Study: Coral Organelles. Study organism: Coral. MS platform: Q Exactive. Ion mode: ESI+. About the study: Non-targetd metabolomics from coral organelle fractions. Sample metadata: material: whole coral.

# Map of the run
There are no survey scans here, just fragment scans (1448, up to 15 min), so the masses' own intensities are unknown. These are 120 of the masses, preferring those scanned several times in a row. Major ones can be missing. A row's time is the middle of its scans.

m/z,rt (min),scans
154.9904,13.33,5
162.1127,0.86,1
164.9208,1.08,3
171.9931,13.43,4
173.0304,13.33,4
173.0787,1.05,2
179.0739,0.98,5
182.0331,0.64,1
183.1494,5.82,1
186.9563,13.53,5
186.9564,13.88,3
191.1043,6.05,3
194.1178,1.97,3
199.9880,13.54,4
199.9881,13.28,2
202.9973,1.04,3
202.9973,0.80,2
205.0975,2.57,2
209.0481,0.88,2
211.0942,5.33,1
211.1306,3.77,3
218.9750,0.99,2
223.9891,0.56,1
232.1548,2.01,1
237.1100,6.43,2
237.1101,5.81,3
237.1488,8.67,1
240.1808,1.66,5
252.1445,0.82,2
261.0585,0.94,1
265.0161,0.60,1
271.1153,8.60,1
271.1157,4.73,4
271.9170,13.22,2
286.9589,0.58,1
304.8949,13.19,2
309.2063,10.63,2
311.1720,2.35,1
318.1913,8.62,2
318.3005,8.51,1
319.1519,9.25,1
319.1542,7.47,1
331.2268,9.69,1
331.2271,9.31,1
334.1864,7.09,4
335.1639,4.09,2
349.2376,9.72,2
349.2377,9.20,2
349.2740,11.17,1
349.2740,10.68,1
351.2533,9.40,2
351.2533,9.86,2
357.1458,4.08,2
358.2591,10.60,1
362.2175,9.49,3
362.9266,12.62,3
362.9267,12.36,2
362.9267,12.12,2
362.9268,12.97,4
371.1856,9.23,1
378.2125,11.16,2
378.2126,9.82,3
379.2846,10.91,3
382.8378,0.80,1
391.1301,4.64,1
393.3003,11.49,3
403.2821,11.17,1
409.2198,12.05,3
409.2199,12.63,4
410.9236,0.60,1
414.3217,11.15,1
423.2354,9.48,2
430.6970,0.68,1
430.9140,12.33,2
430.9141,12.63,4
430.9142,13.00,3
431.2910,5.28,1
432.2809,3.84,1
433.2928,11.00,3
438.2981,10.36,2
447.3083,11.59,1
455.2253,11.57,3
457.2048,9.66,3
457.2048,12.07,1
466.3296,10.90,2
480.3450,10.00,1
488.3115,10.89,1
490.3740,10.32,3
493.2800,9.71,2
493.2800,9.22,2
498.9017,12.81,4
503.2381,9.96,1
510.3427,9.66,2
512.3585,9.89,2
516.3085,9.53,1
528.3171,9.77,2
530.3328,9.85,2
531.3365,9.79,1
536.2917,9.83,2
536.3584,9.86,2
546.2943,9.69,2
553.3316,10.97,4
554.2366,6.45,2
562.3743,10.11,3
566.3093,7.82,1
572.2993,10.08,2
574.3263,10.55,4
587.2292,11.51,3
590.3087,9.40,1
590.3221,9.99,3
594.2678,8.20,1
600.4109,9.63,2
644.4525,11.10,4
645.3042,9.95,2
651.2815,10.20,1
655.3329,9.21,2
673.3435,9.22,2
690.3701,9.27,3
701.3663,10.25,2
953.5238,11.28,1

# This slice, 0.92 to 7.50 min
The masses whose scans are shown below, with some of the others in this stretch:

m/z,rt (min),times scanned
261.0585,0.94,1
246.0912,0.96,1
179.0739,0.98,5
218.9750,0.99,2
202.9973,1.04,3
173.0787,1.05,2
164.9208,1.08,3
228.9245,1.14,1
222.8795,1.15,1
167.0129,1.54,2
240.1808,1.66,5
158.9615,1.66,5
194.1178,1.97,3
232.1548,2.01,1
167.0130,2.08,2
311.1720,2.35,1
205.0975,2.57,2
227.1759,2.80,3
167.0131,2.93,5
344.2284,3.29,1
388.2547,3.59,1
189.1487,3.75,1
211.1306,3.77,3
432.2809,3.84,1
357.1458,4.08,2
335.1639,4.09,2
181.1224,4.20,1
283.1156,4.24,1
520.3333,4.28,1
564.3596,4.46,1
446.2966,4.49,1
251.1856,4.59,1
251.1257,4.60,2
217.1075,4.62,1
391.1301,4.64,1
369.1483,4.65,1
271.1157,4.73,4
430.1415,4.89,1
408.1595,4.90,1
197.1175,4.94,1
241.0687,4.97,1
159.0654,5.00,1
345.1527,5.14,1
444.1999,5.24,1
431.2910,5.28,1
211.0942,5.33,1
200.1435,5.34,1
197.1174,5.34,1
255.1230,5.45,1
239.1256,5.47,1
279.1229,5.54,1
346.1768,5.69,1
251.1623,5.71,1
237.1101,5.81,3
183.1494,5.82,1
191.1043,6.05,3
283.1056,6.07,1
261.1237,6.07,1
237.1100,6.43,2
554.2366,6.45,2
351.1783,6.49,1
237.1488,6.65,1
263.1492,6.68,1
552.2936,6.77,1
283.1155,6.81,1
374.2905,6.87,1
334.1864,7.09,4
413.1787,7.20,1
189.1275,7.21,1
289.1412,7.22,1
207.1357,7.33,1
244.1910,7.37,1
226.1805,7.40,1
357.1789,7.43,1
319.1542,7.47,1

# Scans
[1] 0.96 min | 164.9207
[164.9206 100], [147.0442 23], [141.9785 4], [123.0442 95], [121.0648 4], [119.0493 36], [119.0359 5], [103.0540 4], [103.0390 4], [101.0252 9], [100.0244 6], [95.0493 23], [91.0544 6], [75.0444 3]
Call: Formula: undetermined. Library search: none.

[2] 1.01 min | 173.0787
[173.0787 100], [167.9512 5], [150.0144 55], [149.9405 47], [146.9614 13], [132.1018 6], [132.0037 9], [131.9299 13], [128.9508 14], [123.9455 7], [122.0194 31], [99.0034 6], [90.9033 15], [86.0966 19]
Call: Formula: undetermined. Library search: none.

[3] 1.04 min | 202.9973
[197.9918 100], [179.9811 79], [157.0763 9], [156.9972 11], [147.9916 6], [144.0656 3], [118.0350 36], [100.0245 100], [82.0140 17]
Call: Probably not a sample metabolite as such: magnesium adduct ion, MgC4H7N2O4S+.

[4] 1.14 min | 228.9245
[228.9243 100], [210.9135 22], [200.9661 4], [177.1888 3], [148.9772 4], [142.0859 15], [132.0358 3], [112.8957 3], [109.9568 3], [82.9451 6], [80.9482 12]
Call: Reads as inorganic or metal-containing ion.

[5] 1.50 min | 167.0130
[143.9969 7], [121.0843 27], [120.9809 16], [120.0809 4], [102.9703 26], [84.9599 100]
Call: Reads as inorganic or metal-containing ion. A better scan would help confirm this.

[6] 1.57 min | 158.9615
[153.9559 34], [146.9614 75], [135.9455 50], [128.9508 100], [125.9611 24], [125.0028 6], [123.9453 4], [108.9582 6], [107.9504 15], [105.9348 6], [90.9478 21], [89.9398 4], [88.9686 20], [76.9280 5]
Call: Reads as salt cluster ion.

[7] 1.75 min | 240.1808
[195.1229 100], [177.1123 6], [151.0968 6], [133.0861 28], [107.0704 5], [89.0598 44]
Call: [M+NH4]+ of C10H22O5, probably 3,6,9,12-Tetraoxatetradecan-1-ol, CCOCCOCCOCCOCCO. Likely class: Organooxygen compounds.
Candidates for C10H22O5 [M+NH4]+, with the chance of each:
3,6,9,12-Tetraoxatetradecan-1-ol, CCOCCOCCOCCOCCO 0.73
something else 0.27
Fragment ions:
m/z 89.0598 C4H9O2+
m/z 107.0704 C4H11O3+
m/z 151.0968 C6H15O4+ loss of C4H11NO
m/z 177.1123 C8H17O4+
m/z 195.1229 C8H19O5+ loss of C2H7N

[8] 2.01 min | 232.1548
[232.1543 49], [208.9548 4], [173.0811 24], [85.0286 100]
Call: [M+H]+ of CAR 4:0, C11H21NO4 (rule-based lipid annotation).
Fragment ions:
m/z 85.0286 C4H5O2+
m/z 173.0811 C8H13O4+ loss of C3H9N
m/z 232.1543 C11H22NO4+ (precursor)

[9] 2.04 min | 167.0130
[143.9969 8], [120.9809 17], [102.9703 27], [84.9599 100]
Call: Reads as inorganic or metal-containing ion.

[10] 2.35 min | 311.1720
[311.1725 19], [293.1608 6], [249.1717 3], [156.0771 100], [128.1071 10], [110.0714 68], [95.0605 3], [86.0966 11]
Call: Likely formula C14H22N4O4 ([M+H]+, ion C14H23N4O4+).
Fragment ions:
m/z 86.0966 C5H12N+
m/z 110.0714 C5H8N3+
m/z 128.1071 C7H14NO+
m/z 156.0771 C6H10N3O2+
m/z 293.1608 C14H21N4O3+ loss of H2O
m/z 311.1725 C14H23N4O4+ (precursor)

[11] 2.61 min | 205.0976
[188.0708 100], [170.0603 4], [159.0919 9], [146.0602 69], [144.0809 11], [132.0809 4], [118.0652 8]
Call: C11H12N2O2, seen as [M+H]+. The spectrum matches Tryptophan, NC(Cc1c[nH]c2ccccc12)C(=O)O (MSI level 2). The spectrum does not separate it from O=C(O)CNCc1c[nH]c2ccccc12. Compound class: Indoles and derivatives.
Fragment ions:
m/z 118.0652 C8H8N+ loss of C3H5NO2
m/z 132.0809 C9H10N+ loss of C2H3NO2
m/z 144.0809 C10H10N+ loss of CH3NO2
m/z 146.0602 C9H8NO+ loss of C2H5NO
m/z 159.0919 C10H11N2+ loss of CH2O2
m/z 170.0603 C11H8NO+ loss of H2O + NH3
m/z 188.0708 C11H10NO2+ loss of NH3

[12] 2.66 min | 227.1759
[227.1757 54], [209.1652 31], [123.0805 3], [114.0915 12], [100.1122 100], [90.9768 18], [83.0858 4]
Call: Likely formula C12H22N2O2 ([M+H]+, ion C12H23N2O2+).
Candidates for C12H22N2O2 [M+H]+, with the chance of each:
1,8-diazacyclotetradecane-2,7-dione, O=C1CCCCC(=O)NCCCCCCN1 0.55
something else 0.45
Fragment ions:
m/z 100.1122 C6H14N+
m/z 114.0915 C6H12NO+
m/z 209.1652 C12H21N2O+ loss of H2O
m/z 227.1757 C12H23N2O2+ (precursor)

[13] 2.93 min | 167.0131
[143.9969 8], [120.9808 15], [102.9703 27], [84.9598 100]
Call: Reads as inorganic or metal-containing ion.

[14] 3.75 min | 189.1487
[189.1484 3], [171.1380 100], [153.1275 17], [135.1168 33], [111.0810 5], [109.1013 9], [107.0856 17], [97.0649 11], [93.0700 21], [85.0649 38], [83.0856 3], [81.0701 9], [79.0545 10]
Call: The ion is C10H21O3+.
Fragment ions:
m/z 79.0545 C6H7+
m/z 81.0701 C6H9+
m/z 85.0649 C5H9O+
m/z 93.0700 C7H9+
m/z 97.0649 C6H9O+
m/z 107.0856 C8H11+
m/z 109.1013 C8H13+
m/z 111.0810 C7H11O+
m/z 135.1168 C10H15+ loss of 3 H2O
m/z 153.1275 C10H17O+ loss of 2 H2O
m/z 171.1380 C10H19O2+ loss of H2O
m/z 189.1484 C10H21O3+ (precursor)

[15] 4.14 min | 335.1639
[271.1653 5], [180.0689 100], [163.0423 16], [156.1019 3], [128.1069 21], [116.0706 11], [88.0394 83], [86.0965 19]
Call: Likely formula C14H26N2O5S ([M+H]+, ion C14H27N2O5S+). Likely class: Carboxylic acids and derivatives.
Fragment ions:
m/z 86.0965 C5H12N+
m/z 88.0394 C3H6NO2+
m/z 116.0706 C5H10NO2+
m/z 128.1069 C7H14NO+
m/z 163.0423 C6H11O3S+
m/z 180.0689 C6H14NO3S+
m/z 271.1653 C13H23N2O4+ loss of CH4OS

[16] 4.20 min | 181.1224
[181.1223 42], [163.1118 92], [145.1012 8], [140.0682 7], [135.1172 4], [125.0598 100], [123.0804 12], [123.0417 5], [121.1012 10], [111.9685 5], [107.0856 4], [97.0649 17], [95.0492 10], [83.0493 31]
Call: Likely formula C11H16O2 ([M+H]+, ion C11H17O2+).
Candidates for C11H16O2 [M+H]+, with the chance of each:
3-methyl-1-(7-oxabicyclo[2.2.1]heptan-2-yl)but-2-en-1-one, CC(C)=CC(=O)C1CC2CCC1O2 0.10
2,2-dimethyl-5,6,7,8-tetrahydro-3H-chromen-4-one, CC1(C)CC(=O)C2=C(CCCC2)O1 0.06
CC(C)=CC(=O)CC1CCCC1=O (in silico) 0.03
something else 0.81
Fragment ions:
m/z 83.0493 C5H7O+ loss of C6H10O
m/z 95.0492 C6H7O+ loss of C5H10O
m/z 97.0649 C6H9O+ loss of C5H8O
m/z 121.1012 C9H13+ loss of C2H4O2
m/z 123.0804 C8H11O+ loss of C3H6O
m/z 125.0598 C7H9O2+ loss of C4H8
m/z 145.1012 C11H13+ loss of 2 H2O
m/z 163.1118 C11H15O+ loss of H2O
m/z 181.1223 C11H17O2+ (precursor)

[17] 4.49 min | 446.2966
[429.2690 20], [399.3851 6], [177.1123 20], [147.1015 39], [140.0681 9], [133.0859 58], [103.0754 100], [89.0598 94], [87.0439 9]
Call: Likely formula C19H40O10 ([M+NH4]+, ion C19H44NO10+). Likely class: Organooxygen compounds.
Candidates for C19H40O10 [M+NH4]+, with the chance of each:
nonaethylene glycol monomethyl ether, COCCOCCOCCOCCOCCOCCOCCOCCOCCO 0.50
something else 0.50
Fragment ions:
m/z 87.0439 C4H7O2+
m/z 89.0598 C4H9O2+
m/z 103.0754 C5H11O2+
m/z 133.0859 C6H13O3+
m/z 147.1015 C7H15O3+
m/z 177.1123 C8H17O4+
m/z 429.2690 C19H41O10+ loss of NH3

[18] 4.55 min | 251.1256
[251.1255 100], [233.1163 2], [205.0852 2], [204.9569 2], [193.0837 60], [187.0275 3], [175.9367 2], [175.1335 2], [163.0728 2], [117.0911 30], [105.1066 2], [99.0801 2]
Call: Likely formula C12H20O4 ([M+Na]+, ion C12H20NaO4+).
Fragment ions:
m/z 99.0801 C6H11O+
m/z 117.0911 C6H13O2+
m/z 163.0728 C8H12NaO2+ loss of C4H8O2
m/z 193.0837 C9H14NaO3+ loss of C3H6O
m/z 251.1255 C12H20NaO4+ (precursor)

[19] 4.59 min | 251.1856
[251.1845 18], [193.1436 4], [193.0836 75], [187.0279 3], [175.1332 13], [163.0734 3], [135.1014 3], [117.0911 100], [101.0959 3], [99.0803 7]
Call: Likely formula C12H26O5 ([M+H]+, ion C12H27O5+). Likely class: Organooxygen compounds.
Candidates for C12H26O5 [M+H]+, with the chance of each:
Tetrapropylene glycol, CC(O)COC(C)COC(C)COC(C)CO 0.45
CC(O)COC(C)COCC(C)OCC(C)O 0.08
CC(O)COCC(C)OC(C)COCC(C)O 0.07
1-[2-[2-(2-hydroxypropoxy)propoxy]propoxy]propan-2-ol, CC(O)COCC(C)OCC(C)OCC(C)O 0.05
CC(CO)OC(C)COCC(C)OC(C)CO (in silico) 0.03
something else 0.32
Fragment ions:
m/z 99.0803 C6H11O+
m/z 117.0911 C6H13O2+
m/z 175.1332 C9H19O3+ loss of C3H8O2
m/z 251.1845 C12H27O5+ (precursor)

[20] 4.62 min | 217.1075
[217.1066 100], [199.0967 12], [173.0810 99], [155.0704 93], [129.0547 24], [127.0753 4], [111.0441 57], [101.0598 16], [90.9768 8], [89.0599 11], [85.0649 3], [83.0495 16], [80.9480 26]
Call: Tentatively Lactone G (AA-DEG), O=C1CCCCC(=O)OCCOCCO1 (C10H16O5, [M+H]+).
Candidates for C10H16O5 [M+H]+, with the chance of each:
Lactone G (AA-DEG), O=C1CCCCC(=O)OCCOCCO1 0.62
something else 0.38
Fragment ions:
m/z 83.0495 C5H7O+
m/z 89.0599 C4H9O2+
m/z 101.0598 C5H9O2+
m/z 111.0441 C6H7O2+
m/z 129.0547 C6H9O3+ loss of C4H8O2
m/z 155.0704 C8H11O3+ loss of C2H6O2
m/z 173.0810 C8H13O4+ loss of C2H4O
m/z 199.0967 C10H15O4+ loss of H2O
m/z 217.1066 C10H17O5+ (precursor)

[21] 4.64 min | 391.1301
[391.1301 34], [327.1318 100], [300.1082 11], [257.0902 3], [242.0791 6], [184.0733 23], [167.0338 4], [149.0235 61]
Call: Ranked ion formulas (unconfirmed): C17H24N2NaO5S+, score 0.23. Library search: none.

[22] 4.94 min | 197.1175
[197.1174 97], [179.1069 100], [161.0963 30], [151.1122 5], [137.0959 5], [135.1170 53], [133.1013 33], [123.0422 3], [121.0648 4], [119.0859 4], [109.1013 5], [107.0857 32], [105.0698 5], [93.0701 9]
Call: C11H16O3, seen as [M+H]+. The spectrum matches Loliolide, CC1(C)CC(O)CC2(C)OC(=O)C=C12 (MSI level 2).
Fragment ions:
m/z 93.0701 C7H9+
m/z 105.0698 C8H9+ loss of C3H8O3
m/z 107.0857 C8H11+ loss of C3H6O3
m/z 109.1013 C8H13+ loss of C3H4O3
m/z 119.0859 C9H11+ loss of C2H6O3
m/z 121.0648 C8H9O+ loss of C3H8O2
m/z 133.1013 C10H13+ loss of CH2O2 + H2O
m/z 135.1170 C10H15+ loss of CH2O3
m/z 137.0959 C9H13O+ loss of C2H4O2
m/z 151.1122 C10H15O+ loss of CH2O2
m/z 161.0963 C11H13O+ loss of 2 H2O
m/z 179.1069 C11H15O2+ loss of H2O
m/z 197.1174 C11H17O3+ (precursor)

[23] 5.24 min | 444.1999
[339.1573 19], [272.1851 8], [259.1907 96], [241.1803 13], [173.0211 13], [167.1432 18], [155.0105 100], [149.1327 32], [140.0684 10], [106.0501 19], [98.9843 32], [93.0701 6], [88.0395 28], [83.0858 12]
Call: Ranked ion formulas (unconfirmed): C17H35NO10P+, score 0.71; C22H31NNaO7+, score 0.23. Assuming C17H35NO10P+: fragment formulas: 339.1573 C14H28O7P+, 272.1851 C14H26NO4+, 259.1907 C14H27O4+, 241.1803 C14H25O3+, 173.0211 C3H10O6P+, 167.1432 C11H19O+, 155.0105 C3H8O5P+, 149.1327 C11H17+, 106.0501 C3H8NO3+, 98.9843 H4O4P+, 93.0701 C7H9+, 88.0395 C3H6NO2+, 83.0858 C6H11+. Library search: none.

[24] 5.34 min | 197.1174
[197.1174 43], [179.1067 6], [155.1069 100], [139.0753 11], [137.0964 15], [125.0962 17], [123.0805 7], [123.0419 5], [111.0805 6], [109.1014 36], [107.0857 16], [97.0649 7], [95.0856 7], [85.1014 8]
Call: The ion is C11H17O3+.
Fragment ions:
m/z 85.1014 C6H13+
m/z 95.0856 C7H11+
m/z 97.0649 C6H9O+
m/z 107.0857 C8H11+ loss of C3H6O3
m/z 109.1014 C8H13+ loss of C3H4O3
m/z 111.0805 C7H11O+ loss of C4H6O2
m/z 123.0805 C8H11O+ loss of C3H6O2
m/z 125.0962 C8H13O+ loss of C3H4O2
m/z 137.0964 C9H13O+ loss of C2H4O2
m/z 139.0753 C8H11O2+ loss of C3H6O
m/z 155.1069 C9H15O2+ loss of C2H2O
m/z 179.1067 C11H15O2+ loss of H2O
m/z 197.1174 C11H17O3+ (precursor)

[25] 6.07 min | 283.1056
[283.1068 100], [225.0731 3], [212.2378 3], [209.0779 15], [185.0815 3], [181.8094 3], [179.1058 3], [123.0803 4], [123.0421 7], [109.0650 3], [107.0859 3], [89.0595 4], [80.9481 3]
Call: The ion is C14H16N2NaO3+. Another ion of the same compound would help confirm this.

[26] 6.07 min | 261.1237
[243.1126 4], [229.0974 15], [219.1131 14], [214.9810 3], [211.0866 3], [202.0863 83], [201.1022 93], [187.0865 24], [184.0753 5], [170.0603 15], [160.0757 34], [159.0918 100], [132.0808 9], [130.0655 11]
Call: Level 3: related to the [M+H]+ ion of 3-hydroxypentanoyl tryptophan, CCC(O)CC(=O)NC(Cc1c[nH]c2ccccc12)C(=O)O, with -C2H4O (-44.0262 Da). That gives C14H16N2O3 ([M+H]+). The scaffold is a hypothesis.
Fragment ions:
m/z 130.0655 C9H8N+
m/z 132.0808 C9H10N+
m/z 159.0918 C10H11N2+
m/z 160.0757 C10H10NO+
m/z 170.0603 C11H8NO+ loss of C3H9NO2
m/z 184.0753 C12H10NO+ loss of C2H7NO2
m/z 187.0865 C11H11N2O+ loss of C3H6O2
m/z 201.1022 C12H13N2O+ loss of C2H4O2
m/z 202.0863 C12H12NO2+ loss of C2H5NO
m/z 211.0866 C13H11N2O+
m/z 219.1131 C12H15N2O2+ loss of C2H2O
m/z 229.0974 C13H13N2O2+ loss of CH4O
m/z 243.1126 C14H15N2O2+ loss of H2O

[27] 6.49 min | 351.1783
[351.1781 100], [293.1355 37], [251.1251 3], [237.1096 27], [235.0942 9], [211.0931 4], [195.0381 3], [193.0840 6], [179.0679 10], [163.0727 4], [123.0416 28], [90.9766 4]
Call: Likely formula C17H28O6 ([M+Na]+, ion C17H28NaO6+).
Candidates for C17H28O6 [M+Na]+, with the chance of each:
CC(=O)OC1C2OC(C)(C)OC2CCC12OC(C)(C)OC2(C)C 0.12
CC(C)C=CC1(O)C(C2COC(C)(C)O2)OC2OC(C)(C)OC21 0.05
something else 0.83
Fragment ions:
m/z 163.0727 C8H12NaO2+
m/z 179.0679 C8H12NaO3+
m/z 193.0840 C9H14NaO3+
m/z 235.0942 C11H16NaO4+
m/z 237.1096 C11H18NaO4+
m/z 251.1251 C12H20NaO4+
m/z 293.1355 C14H22NaO5+ loss of C3H6O
m/z 351.1781 C17H28NaO6+ (precursor)

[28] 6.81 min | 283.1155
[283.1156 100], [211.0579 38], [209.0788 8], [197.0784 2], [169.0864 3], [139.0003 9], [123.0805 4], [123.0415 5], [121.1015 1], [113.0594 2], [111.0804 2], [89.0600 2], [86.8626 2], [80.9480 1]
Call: Likely formula C12H20O6 ([M+Na]+, ion C12H20NaO6+).
Fragment ions:
m/z 89.0600 C4H9O2+
m/z 111.0804 C7H11O+
m/z 113.0594 C6H9O2+
m/z 123.0805 C8H11O+
m/z 139.0003 C4H4NaO4+
m/z 169.0864 C9H13O3+
m/z 197.0784 C8H14NaO4+ loss of C4H6O2
m/z 209.0788 C9H14NaO4+ loss of C3H6O2
m/z 211.0579 C8H12NaO5+ loss of C4H8O
m/z 283.1156 C12H20NaO6+ (precursor)

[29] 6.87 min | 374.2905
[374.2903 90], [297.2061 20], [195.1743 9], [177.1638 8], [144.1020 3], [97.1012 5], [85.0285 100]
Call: Level 3: CAR 13:0;O | C20H39NO5 | [M+H]+.
Fragment ions:
m/z 85.0285 C4H5O2+
m/z 97.1012 C7H13+
m/z 177.1638 C13H21+
m/z 195.1743 C13H23O+
m/z 297.2061 C17H29O4+
m/z 374.2903 C20H40NO5+ (precursor)

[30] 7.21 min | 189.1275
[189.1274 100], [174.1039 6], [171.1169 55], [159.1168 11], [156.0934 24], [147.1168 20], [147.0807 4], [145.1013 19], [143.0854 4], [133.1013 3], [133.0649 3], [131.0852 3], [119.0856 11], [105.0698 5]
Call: The ion is C13H17O+.
Fragment ions:
m/z 105.0698 C8H9+ loss of C5H8O
m/z 119.0856 C9H11+ loss of C4H6O
m/z 131.0852 C10H11+ loss of C3H6O
m/z 133.0649 C9H9O+ loss of C4H8
m/z 133.1013 C10H13+ loss of C3H4O
m/z 143.0854 C11H11+ loss of C2H6O
m/z 145.1013 C11H13+ loss of C2H4O
m/z 147.0807 C10H11O+ loss of C3H6
m/z 147.1168 C11H15+ loss of C2H2O
m/z 156.0934 C12H12+•
m/z 159.1168 C12H15+ loss of CH2O
m/z 171.1169 C13H15+ loss of H2O
m/z 174.1039 C12H14O+•
m/z 189.1274 C13H17O+ (precursor)

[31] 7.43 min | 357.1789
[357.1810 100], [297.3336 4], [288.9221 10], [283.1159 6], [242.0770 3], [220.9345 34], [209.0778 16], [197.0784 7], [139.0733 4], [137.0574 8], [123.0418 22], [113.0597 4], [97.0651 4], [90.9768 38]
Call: Small ions: 113.0597 C6H9O2+, 97.0651 C6H9O+. Formula: undetermined. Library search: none.

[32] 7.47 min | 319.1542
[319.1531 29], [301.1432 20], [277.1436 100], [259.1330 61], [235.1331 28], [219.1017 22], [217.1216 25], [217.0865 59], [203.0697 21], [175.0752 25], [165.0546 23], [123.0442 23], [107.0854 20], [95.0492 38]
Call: Likely formula C18H22O5 ([M+H]+, ion C18H23O5+).
Fragment ions:
m/z 95.0492 C6H7O+
m/z 107.0854 C8H11+
m/z 165.0546 C9H9O3+
m/z 175.0752 C11H11O2+
m/z 203.0697 C12H11O3+
m/z 217.0865 C13H13O3+
m/z 217.1216 C14H17O2+
m/z 219.1017 C13H15O3+
m/z 235.1331 C14H19O3+ loss of C4H4O2
m/z 259.1330 C16H19O3+ loss of C2H4O2
m/z 277.1436 C16H21O4+ loss of C2H2O
m/z 301.1432 C18H21O4+ loss of H2O
m/z 319.1531 C18H23O5+ (precursor)

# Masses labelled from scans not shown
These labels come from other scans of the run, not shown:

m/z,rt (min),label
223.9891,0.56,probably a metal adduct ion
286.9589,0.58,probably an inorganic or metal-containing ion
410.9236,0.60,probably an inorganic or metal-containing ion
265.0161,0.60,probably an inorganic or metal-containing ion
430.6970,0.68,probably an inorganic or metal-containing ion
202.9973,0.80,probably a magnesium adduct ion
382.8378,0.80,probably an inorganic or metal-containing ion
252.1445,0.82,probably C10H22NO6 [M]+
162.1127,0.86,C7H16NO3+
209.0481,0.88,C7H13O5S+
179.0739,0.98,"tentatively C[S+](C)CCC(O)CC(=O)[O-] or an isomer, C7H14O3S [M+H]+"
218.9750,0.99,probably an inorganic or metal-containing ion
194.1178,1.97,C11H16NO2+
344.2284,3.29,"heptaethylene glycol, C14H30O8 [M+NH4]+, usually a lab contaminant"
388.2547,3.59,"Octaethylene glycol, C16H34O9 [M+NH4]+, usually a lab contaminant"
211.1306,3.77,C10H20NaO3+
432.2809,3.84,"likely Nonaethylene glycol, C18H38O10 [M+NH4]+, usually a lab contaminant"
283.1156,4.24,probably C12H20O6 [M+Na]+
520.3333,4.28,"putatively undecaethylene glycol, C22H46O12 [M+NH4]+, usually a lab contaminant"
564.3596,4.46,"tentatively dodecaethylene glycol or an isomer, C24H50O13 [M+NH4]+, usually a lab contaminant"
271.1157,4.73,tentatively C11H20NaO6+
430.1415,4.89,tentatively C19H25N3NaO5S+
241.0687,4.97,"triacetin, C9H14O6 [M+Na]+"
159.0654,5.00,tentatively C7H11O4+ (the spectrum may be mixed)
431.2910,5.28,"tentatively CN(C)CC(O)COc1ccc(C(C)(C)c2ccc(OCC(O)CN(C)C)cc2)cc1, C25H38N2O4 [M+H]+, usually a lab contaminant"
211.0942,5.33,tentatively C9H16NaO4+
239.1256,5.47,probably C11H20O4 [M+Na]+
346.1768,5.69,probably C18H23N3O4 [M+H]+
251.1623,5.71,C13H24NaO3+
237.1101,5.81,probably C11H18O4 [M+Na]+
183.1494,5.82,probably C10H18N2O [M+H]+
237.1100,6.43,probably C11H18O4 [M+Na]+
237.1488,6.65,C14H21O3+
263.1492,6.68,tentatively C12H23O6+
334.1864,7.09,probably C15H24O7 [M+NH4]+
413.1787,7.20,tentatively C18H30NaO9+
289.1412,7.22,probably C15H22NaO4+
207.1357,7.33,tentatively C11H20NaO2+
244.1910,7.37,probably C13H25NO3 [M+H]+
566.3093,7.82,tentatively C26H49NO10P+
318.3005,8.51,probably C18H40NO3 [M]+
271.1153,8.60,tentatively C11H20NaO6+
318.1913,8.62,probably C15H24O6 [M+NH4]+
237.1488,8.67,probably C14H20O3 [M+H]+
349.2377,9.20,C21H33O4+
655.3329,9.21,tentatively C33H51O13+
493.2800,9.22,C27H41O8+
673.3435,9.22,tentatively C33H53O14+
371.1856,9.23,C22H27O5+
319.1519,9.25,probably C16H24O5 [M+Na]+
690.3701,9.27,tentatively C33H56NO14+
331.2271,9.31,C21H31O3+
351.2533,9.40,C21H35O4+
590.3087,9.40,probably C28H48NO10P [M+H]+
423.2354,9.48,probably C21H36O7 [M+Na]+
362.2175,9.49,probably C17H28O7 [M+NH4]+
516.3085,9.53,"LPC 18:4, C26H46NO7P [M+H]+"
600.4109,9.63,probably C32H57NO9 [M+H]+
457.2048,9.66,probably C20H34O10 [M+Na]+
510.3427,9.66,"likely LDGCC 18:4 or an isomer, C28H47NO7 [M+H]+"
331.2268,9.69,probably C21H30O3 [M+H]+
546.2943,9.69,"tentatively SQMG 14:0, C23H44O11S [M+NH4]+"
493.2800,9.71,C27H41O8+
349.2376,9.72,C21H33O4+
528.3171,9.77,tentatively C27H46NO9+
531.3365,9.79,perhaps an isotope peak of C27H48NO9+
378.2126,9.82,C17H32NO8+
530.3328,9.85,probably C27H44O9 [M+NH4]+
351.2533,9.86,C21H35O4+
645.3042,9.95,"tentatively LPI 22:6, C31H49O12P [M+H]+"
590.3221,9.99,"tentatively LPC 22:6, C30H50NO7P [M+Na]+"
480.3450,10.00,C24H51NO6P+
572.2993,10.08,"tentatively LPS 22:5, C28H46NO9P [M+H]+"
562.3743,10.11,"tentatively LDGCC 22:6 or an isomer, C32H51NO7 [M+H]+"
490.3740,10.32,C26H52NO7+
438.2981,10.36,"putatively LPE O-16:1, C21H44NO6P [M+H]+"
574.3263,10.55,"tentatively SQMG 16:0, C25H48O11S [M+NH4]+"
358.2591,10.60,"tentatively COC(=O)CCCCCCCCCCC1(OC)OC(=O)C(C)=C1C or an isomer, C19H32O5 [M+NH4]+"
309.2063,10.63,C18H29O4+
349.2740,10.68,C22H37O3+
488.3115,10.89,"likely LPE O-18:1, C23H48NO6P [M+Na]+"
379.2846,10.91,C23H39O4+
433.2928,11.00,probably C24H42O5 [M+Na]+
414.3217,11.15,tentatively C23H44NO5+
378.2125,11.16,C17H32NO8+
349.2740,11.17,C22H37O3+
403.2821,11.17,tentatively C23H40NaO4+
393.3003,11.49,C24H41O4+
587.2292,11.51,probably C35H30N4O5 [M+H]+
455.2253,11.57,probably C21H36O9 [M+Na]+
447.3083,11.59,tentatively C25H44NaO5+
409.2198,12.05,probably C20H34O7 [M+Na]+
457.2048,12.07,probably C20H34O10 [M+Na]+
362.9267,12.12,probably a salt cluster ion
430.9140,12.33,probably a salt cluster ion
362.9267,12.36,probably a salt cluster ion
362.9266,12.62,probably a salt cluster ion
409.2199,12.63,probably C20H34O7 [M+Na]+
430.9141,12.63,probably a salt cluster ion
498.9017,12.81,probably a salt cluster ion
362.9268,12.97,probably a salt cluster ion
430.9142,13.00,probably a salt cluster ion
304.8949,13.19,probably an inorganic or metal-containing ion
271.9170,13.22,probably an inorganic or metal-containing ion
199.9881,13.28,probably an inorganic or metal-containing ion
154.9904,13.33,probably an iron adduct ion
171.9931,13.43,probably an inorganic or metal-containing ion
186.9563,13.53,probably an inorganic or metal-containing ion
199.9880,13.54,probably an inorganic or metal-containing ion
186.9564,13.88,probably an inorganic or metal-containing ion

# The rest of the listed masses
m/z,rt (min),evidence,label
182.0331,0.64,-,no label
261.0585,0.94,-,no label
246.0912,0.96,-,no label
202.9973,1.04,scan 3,probably a magnesium adduct ion
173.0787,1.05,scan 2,no label
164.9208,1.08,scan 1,no label
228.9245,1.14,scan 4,probably an inorganic or metal-containing ion
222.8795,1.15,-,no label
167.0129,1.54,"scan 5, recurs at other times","probably an inorganic or metal-containing ion (perhaps background, or a peak's tail)"
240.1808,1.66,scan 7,"likely 3,6,9,12-Tetraoxatetradecan-1-ol, C10H22O5 [M+NH4]+, usually a lab contaminant"
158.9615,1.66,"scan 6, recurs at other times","probably a salt cluster ion (perhaps background, or a peak's tail)"
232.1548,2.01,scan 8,"CAR 4:0, C11H21NO4 [M+H]+"
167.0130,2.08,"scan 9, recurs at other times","probably an inorganic or metal-containing ion (perhaps background, or a peak's tail)"
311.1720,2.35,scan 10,probably C14H22N4O4 [M+H]+
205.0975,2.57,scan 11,"putatively Tryptophan or an isomer, C11H12N2O2 [M+H]+"
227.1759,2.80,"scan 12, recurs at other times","probably C12H22N2O2 [M+H]+ (perhaps background, or a peak's tail)"
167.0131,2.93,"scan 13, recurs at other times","probably an inorganic or metal-containing ion (perhaps background, or a peak's tail)"
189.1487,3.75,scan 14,C10H21O3+
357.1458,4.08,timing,probably [M+Na]+ of the molecule that gives 335.1639 (C14H26N2O5S)
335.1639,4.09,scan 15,probably C14H26N2O5S [M+H]+
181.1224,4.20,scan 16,probably C11H16O2 [M+H]+
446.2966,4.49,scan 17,probably C19H40O10 [M+NH4]+
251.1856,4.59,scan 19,probably C12H26O5 [M+H]+
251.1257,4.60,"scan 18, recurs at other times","probably C12H20O4 [M+Na]+ (perhaps background, or a peak's tail)"
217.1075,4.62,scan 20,"tentatively Lactone G (AA-DEG), C10H16O5 [M+H]+, usually a lab contaminant"
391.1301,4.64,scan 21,no label
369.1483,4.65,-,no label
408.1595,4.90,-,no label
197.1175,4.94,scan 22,"putatively Loliolide, C11H16O3 [M+H]+"
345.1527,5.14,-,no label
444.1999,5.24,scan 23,no label
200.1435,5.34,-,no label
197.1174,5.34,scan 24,C11H17O3+
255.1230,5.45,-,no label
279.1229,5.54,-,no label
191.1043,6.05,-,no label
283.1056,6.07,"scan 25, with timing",probably [M+Na]+ of the molecule that gives 261.1237 (C14H16N2O3)
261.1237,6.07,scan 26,probably C14H16N2O3 [M+H]+
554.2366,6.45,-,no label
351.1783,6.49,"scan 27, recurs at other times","probably C17H28O6 [M+Na]+ (perhaps background, or a peak's tail)"
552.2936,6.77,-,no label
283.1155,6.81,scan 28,probably C12H20O6 [M+Na]+
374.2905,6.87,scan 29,"CAR 13:0;O, C20H39NO5 [M+H]+"
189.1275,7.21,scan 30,C13H17O+
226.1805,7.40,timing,probably [M+H-H2O]+ of the molecule that gives 244.1910 (C13H25NO3)
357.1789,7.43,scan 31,no label
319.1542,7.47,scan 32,probably C18H22O5 [M+H]+
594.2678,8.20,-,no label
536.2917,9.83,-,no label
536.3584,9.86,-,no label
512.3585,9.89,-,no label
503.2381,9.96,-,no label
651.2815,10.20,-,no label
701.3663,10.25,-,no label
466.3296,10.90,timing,probably [M+H]+ of the molecule that gives 488.3115 (likely LPE O-18:1)
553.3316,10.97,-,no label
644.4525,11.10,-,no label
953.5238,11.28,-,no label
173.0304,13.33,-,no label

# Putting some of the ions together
- At 4.09 min, 2 masses probably come from one molecule, C14H26N2O5S: 335.1639 [M+H]+ and 357.1458 [M+Na]+.
- At 6.07 min, 2 masses probably come from one molecule, C14H16N2O3: 261.1237 [M+H]+ and 283.1056 [M+Na]+.
- At 7.37 min, 2 masses probably come from one molecule, C13H25NO3: 244.1910 [M+H]+ and 226.1805 [M+H-H2O]+.
- At 10.89 min, 2 masses probably come from one molecule, likely LPE O-18:1 (C23H48NO6P): 488.3115 [M+Na]+ and 466.3296 [M+H]+.